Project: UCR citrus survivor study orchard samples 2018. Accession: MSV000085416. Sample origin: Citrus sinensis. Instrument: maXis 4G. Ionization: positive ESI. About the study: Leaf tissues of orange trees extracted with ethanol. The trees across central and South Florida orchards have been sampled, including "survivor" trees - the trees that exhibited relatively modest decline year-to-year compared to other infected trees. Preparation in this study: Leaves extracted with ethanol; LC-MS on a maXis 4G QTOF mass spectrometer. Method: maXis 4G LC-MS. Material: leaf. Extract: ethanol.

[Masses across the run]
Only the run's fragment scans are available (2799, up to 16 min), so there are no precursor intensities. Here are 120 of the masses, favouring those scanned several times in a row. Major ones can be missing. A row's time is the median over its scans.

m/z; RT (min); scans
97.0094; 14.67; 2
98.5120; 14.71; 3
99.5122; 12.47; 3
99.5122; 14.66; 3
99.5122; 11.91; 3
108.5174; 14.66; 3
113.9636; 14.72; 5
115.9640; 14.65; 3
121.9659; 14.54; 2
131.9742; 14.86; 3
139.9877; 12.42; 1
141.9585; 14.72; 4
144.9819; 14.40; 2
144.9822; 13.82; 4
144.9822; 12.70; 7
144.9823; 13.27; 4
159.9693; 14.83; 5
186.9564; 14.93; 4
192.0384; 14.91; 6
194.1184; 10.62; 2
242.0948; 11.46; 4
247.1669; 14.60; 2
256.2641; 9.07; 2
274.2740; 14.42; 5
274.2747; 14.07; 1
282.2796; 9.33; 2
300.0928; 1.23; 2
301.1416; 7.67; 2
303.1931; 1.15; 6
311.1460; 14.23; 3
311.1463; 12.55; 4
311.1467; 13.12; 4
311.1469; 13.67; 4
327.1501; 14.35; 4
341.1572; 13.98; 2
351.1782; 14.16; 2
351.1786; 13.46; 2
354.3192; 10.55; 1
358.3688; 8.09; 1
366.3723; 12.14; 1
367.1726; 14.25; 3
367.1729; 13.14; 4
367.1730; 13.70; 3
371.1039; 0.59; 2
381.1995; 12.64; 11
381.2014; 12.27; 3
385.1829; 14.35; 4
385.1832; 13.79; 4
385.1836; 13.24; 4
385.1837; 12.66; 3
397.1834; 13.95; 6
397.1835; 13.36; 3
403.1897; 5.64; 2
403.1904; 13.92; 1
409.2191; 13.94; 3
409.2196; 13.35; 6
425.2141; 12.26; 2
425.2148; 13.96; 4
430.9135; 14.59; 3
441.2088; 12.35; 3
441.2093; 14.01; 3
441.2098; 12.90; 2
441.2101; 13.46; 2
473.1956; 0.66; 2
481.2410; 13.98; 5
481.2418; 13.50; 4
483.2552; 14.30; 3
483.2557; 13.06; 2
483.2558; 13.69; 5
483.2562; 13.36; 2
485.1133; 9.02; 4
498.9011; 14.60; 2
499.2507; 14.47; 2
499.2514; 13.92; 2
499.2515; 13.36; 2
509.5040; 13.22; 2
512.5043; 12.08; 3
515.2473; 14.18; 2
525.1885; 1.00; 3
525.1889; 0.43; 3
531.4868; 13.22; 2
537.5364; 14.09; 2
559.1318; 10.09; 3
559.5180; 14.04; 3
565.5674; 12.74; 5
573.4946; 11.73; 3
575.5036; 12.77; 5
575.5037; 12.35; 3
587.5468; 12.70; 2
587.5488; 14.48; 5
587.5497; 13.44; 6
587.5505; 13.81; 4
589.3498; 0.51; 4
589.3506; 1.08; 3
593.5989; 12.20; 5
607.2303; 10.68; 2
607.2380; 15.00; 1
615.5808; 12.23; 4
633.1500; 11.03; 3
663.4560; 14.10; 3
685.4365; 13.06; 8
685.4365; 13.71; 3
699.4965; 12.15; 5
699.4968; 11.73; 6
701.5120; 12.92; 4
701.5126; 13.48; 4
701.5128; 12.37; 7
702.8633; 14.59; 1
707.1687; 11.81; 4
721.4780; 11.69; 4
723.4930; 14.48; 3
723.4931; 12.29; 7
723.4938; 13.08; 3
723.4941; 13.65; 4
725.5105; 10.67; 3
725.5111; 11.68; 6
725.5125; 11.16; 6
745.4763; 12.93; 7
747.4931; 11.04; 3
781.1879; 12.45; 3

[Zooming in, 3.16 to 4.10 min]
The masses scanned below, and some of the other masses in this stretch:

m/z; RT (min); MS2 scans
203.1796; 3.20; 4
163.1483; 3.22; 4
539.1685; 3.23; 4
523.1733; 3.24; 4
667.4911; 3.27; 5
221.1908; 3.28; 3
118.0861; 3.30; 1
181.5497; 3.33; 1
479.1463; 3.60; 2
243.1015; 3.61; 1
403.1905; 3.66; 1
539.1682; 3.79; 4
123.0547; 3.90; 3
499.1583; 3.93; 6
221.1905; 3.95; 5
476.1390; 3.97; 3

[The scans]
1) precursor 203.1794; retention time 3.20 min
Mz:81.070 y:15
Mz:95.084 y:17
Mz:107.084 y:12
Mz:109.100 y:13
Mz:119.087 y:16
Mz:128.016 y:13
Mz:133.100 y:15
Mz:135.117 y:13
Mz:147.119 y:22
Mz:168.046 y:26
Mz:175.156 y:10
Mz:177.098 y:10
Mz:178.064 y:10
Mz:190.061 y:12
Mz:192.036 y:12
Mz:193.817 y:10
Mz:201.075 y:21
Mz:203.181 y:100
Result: Assigned product ions: 135.117 C10H15+, 109.100 C8H13+, 81.070 C6H9+. Composition C15H23+; not identified further.

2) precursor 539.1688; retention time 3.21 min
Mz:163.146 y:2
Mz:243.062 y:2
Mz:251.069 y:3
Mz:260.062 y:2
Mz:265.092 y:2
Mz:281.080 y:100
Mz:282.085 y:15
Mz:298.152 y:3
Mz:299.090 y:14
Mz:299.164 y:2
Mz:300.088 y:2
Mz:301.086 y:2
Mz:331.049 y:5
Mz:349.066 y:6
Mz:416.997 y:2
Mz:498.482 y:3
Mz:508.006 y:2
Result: Composition C30H28NaO8+; not identified further.

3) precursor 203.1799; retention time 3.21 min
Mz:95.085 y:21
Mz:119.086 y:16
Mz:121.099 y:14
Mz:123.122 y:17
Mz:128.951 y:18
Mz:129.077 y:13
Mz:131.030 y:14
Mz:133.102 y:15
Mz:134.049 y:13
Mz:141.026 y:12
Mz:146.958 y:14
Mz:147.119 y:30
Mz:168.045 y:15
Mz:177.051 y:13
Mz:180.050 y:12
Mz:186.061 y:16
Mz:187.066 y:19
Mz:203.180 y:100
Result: Best ion formula, uncertain: C15H23+. A better scan would help confirm this. Some main peaks are unassigned, so the spectrum may be mixed.

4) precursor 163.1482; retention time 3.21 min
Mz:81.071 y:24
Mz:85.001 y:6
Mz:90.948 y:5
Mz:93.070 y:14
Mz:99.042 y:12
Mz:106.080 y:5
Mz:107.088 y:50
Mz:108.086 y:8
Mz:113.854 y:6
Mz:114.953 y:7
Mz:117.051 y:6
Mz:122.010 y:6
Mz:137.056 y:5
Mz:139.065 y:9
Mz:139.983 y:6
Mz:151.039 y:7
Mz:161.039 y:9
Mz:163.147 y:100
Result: Best ion formula, uncertain: C12H19+.

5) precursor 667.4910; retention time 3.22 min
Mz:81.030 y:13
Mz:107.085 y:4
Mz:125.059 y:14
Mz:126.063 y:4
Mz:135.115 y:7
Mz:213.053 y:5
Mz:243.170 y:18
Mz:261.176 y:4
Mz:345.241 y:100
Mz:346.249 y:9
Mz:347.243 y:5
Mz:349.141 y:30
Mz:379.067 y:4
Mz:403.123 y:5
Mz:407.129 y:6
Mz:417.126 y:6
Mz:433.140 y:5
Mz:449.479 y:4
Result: Assigned product ions: 213.053 C11H10NaO3+, 125.059 C7H9O2+, 107.085 C8H11+. Best ion formula, uncertain: C40H68NaO6+.

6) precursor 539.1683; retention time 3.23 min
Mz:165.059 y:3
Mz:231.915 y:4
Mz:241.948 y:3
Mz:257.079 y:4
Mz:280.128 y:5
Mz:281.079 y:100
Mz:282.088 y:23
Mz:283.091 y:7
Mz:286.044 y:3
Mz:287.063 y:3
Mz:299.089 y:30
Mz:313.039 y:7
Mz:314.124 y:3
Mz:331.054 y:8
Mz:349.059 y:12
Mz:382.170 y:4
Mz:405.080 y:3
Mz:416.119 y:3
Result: Fragment formulas: 299.089 C15H16NaO5+, 281.079 C15H14NaO4+. Composition C30H28NaO8+; not identified further.

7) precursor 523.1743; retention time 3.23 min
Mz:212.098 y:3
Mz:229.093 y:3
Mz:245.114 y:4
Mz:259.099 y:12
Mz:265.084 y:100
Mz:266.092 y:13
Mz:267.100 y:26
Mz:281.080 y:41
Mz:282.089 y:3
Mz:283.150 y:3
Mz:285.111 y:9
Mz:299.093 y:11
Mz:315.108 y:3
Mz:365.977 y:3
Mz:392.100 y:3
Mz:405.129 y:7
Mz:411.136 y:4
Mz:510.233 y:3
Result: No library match. Candidate ion formulas, none certain: C24H31N2O9S+ 0.11.

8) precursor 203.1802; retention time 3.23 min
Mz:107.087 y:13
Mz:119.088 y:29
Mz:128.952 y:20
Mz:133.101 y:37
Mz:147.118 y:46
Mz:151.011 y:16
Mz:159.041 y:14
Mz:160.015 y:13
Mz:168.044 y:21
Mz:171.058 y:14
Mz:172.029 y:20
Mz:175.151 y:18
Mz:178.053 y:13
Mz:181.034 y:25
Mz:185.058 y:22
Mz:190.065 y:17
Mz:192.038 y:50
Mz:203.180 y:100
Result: Composition C15H23+; not identified further. A better scan would help confirm this. Some main peaks are unassigned, so the spectrum may be mixed.

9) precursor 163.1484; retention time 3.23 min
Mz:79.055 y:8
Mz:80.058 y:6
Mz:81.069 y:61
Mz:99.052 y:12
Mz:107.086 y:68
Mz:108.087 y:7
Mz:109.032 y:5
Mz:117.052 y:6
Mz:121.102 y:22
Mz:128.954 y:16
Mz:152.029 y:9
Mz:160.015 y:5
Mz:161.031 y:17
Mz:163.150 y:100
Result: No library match. Candidate ion formulas, none certain: C12H19+ 0.79. Under C12H19+: assigned ions: 121.102 C9H13+, 107.086 C8H11+, 81.069 C6H9+, 79.055 C6H7+. Precursor loses C3H6 to 121.102, C4H8 to 107.086.

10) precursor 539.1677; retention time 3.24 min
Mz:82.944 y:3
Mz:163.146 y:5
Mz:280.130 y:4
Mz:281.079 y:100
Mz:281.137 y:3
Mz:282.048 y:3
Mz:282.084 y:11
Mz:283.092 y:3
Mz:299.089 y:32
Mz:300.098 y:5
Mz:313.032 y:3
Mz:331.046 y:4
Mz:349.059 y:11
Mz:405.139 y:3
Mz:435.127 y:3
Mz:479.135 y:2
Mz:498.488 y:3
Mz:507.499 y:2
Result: Assigned product ions: 299.089 C15H16NaO5+, 281.079 C15H14NaO4+. Composition C30H28NaO8+; not identified further.

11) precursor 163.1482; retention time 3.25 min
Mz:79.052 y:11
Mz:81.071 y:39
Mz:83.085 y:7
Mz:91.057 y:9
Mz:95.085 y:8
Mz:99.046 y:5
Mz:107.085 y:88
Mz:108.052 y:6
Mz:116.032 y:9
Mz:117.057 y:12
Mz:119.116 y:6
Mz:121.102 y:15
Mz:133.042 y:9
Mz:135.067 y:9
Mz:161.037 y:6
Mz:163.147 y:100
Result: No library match. Formula: undetermined. Precursor loses C3H6 to 121.102, C4H8 to 107.085. Fragments with one fitting formula: 121.102 C9H13+, 107.085 C8H11+, 95.085 C7H11+, 83.085 C6H11+.

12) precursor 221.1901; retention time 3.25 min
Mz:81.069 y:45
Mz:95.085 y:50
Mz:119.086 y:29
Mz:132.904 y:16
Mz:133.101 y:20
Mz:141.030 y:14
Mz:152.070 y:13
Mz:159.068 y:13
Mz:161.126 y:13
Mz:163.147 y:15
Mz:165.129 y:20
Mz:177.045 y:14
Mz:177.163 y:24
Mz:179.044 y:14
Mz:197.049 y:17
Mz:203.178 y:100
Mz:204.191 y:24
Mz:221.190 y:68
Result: Assigned ions: 177.163 C13H21+, 163.147 C12H19+, 133.101 C10H13+, 119.086 C9H11+, 95.085 C7H11+. Composition C15H25O+; not identified further.

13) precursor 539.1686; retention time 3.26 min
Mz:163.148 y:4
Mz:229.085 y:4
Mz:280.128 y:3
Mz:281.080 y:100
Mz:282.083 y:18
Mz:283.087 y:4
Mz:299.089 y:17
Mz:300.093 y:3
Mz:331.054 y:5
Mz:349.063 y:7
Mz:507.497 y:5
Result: Composition C30H28NaO8+; not identified further.

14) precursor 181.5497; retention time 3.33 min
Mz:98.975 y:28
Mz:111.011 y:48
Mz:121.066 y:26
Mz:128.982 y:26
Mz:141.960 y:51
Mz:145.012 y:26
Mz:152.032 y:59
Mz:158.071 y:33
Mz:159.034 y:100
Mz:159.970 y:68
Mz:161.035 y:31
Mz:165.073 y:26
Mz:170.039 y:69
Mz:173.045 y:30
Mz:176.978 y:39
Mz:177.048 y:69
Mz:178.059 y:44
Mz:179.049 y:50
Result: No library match. Formula: undetermined.

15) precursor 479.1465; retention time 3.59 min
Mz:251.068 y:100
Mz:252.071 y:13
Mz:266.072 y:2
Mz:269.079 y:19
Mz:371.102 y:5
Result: Assigned ions: 269.079 C14H14NaO4+, 251.068 C14H12NaO3+. Composition C28H24NaO6+; not identified further.

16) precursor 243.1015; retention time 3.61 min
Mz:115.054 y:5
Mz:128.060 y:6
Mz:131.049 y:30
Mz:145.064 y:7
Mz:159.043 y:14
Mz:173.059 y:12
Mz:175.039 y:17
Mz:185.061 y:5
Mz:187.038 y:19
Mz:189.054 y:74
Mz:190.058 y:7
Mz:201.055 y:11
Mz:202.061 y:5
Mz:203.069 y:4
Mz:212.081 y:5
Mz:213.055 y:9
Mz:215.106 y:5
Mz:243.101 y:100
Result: Fragments: 189.054 C11H9O3+, 187.038 C11H7O3+, 175.039 C10H7O3+, 131.049 C9H7O+. Composition C15H15O3+; not identified further.

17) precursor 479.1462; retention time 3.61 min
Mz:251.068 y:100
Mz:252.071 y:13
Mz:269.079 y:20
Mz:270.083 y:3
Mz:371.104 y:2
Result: Assigned product ions: 269.079 C14H14NaO4+, 251.068 C14H12NaO3+. Composition C28H24NaO6+; not identified further.

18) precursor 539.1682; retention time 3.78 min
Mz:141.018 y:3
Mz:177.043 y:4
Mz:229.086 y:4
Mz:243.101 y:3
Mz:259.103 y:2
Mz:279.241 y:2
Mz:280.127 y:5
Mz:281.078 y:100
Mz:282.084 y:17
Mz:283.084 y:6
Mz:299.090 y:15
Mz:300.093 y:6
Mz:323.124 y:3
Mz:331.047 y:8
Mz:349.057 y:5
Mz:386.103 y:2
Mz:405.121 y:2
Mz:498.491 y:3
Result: Peaks explained: 299.090 C15H16NaO5+, 281.078 C15H14NaO4+. Composition C30H28NaO8+; not identified further.

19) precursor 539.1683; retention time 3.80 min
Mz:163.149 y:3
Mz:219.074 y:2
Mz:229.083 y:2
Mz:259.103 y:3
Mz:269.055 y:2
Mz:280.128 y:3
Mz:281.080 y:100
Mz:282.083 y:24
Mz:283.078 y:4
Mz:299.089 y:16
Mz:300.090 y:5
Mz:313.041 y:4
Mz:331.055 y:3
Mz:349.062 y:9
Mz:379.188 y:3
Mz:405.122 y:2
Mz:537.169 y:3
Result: Peaks explained: 299.089 C15H16NaO5+, 283.078 C11H16NaO7+. Composition C30H28NaO8+; not identified further.

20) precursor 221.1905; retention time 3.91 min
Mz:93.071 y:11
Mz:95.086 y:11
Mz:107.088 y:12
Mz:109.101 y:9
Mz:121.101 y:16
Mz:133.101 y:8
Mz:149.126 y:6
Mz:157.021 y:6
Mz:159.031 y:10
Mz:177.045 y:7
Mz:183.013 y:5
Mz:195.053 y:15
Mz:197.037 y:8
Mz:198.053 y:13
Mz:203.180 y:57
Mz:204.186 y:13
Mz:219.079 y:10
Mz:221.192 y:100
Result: Assigned product ions: 203.180 C15H23+, 121.101 C9H13+, 95.086 C7H11+. Composition C15H25O+; not identified further.
Structure candidates, most likely first: Nootkatol, C=C(C)C1CCC2=CC(O)CC(C)C2(C)C1 as [M+H]+ 13% | b-Caryophyllene oxide, C=C1CCC2OC2(C)CCC2C1CC2(C)C as [M+H]+ 5% | CC1=C2CC(C(C)(C)O)CCC2(C)CCC1O as [M+H-H2O]+ 4% | not listed 78%

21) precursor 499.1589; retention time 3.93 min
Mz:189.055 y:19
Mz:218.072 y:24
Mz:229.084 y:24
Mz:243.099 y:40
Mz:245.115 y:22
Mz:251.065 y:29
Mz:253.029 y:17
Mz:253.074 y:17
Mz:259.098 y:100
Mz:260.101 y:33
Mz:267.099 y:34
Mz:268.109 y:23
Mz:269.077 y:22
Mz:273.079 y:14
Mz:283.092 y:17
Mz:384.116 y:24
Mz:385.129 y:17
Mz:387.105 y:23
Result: Best ion formula, uncertain: C24H28NaO10+. A better scan would help confirm this.

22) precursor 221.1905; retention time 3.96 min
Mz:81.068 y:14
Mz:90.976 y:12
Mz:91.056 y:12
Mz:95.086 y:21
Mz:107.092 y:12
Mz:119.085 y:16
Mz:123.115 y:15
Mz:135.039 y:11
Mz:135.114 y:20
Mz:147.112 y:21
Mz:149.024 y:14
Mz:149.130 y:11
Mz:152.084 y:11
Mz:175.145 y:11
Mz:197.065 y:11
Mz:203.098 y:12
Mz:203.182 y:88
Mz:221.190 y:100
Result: Fragment formulas: 119.085 C9H11+, 95.086 C7H11+. Composition C15H25O+; not identified further.

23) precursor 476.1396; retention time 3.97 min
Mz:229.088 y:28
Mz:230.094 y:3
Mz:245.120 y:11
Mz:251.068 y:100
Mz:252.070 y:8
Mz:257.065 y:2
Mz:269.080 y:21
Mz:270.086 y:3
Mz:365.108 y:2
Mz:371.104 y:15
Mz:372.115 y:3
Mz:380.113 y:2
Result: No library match. Formula: undetermined.

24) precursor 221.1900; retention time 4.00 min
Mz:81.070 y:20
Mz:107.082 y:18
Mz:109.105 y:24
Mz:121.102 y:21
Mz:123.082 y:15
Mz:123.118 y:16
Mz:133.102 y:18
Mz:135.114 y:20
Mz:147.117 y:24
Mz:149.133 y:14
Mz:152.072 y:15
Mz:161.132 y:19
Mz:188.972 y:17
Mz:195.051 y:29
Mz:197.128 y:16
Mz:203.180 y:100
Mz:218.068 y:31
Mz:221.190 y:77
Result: Fragment formulas: 203.180 C15H23+, 147.117 C11H15+, 121.102 C9H13+, 81.070 C6H9+. Composition C15H25O+; not identified further.

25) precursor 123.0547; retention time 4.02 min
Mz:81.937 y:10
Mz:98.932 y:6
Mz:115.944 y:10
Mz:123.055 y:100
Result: Best ion formula, uncertain: C6H7N2O+. A better scan would help confirm this.

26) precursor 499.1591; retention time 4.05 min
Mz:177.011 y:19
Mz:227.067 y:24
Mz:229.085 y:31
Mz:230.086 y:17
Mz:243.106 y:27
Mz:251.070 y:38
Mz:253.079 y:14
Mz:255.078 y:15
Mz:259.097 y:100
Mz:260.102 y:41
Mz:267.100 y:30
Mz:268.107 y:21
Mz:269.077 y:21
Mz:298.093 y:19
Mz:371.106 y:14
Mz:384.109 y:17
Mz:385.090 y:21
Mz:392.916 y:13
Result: Best ion formula, uncertain: C24H28NaO10+. A better scan would help confirm this.

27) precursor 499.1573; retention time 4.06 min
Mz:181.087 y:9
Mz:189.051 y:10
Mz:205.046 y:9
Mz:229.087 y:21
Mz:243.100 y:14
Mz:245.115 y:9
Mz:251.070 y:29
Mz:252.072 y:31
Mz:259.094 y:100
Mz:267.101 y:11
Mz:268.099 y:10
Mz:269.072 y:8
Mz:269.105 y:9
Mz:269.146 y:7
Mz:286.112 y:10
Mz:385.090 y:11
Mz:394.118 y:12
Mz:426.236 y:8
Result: Best ion formula, uncertain: C24H28NaO10+. A better scan would help confirm this.

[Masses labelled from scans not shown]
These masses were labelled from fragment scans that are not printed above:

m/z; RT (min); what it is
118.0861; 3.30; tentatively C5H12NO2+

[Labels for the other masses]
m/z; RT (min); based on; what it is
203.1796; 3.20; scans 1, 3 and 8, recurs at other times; probably C15H23+ (perhaps background, or a peak's tail)
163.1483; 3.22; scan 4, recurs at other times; tentatively C12H19+ (perhaps background, or a peak's tail)
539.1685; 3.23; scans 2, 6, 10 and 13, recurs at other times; C30H28NaO8+ (perhaps background, or a peak's tail)
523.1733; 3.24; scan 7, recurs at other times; unknown (perhaps background, or a peak's tail)
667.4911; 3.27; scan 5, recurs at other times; tentatively C40H68NaO6+ (perhaps background, or a peak's tail)
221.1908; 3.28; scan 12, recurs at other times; probably C15H25O+ (perhaps background, or a peak's tail)
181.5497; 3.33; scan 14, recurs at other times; unknown (perhaps background, or a peak's tail)
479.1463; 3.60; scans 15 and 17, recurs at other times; C28H24NaO6+ (perhaps background, or a peak's tail)
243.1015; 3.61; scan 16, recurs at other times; C15H15O3+ (perhaps background, or a peak's tail)
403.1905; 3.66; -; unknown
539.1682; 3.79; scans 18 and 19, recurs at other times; C30H28NaO8+ (perhaps background, or a peak's tail)
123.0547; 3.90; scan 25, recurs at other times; tentatively C6H7N2O+ (perhaps background, or a peak's tail)
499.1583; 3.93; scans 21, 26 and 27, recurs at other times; tentatively C24H28NaO10+ (perhaps background, or a peak's tail)
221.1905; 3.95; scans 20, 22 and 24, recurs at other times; C15H25O+ (perhaps background, or a peak's tail)
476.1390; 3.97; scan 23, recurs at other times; unknown (perhaps background, or a peak's tail)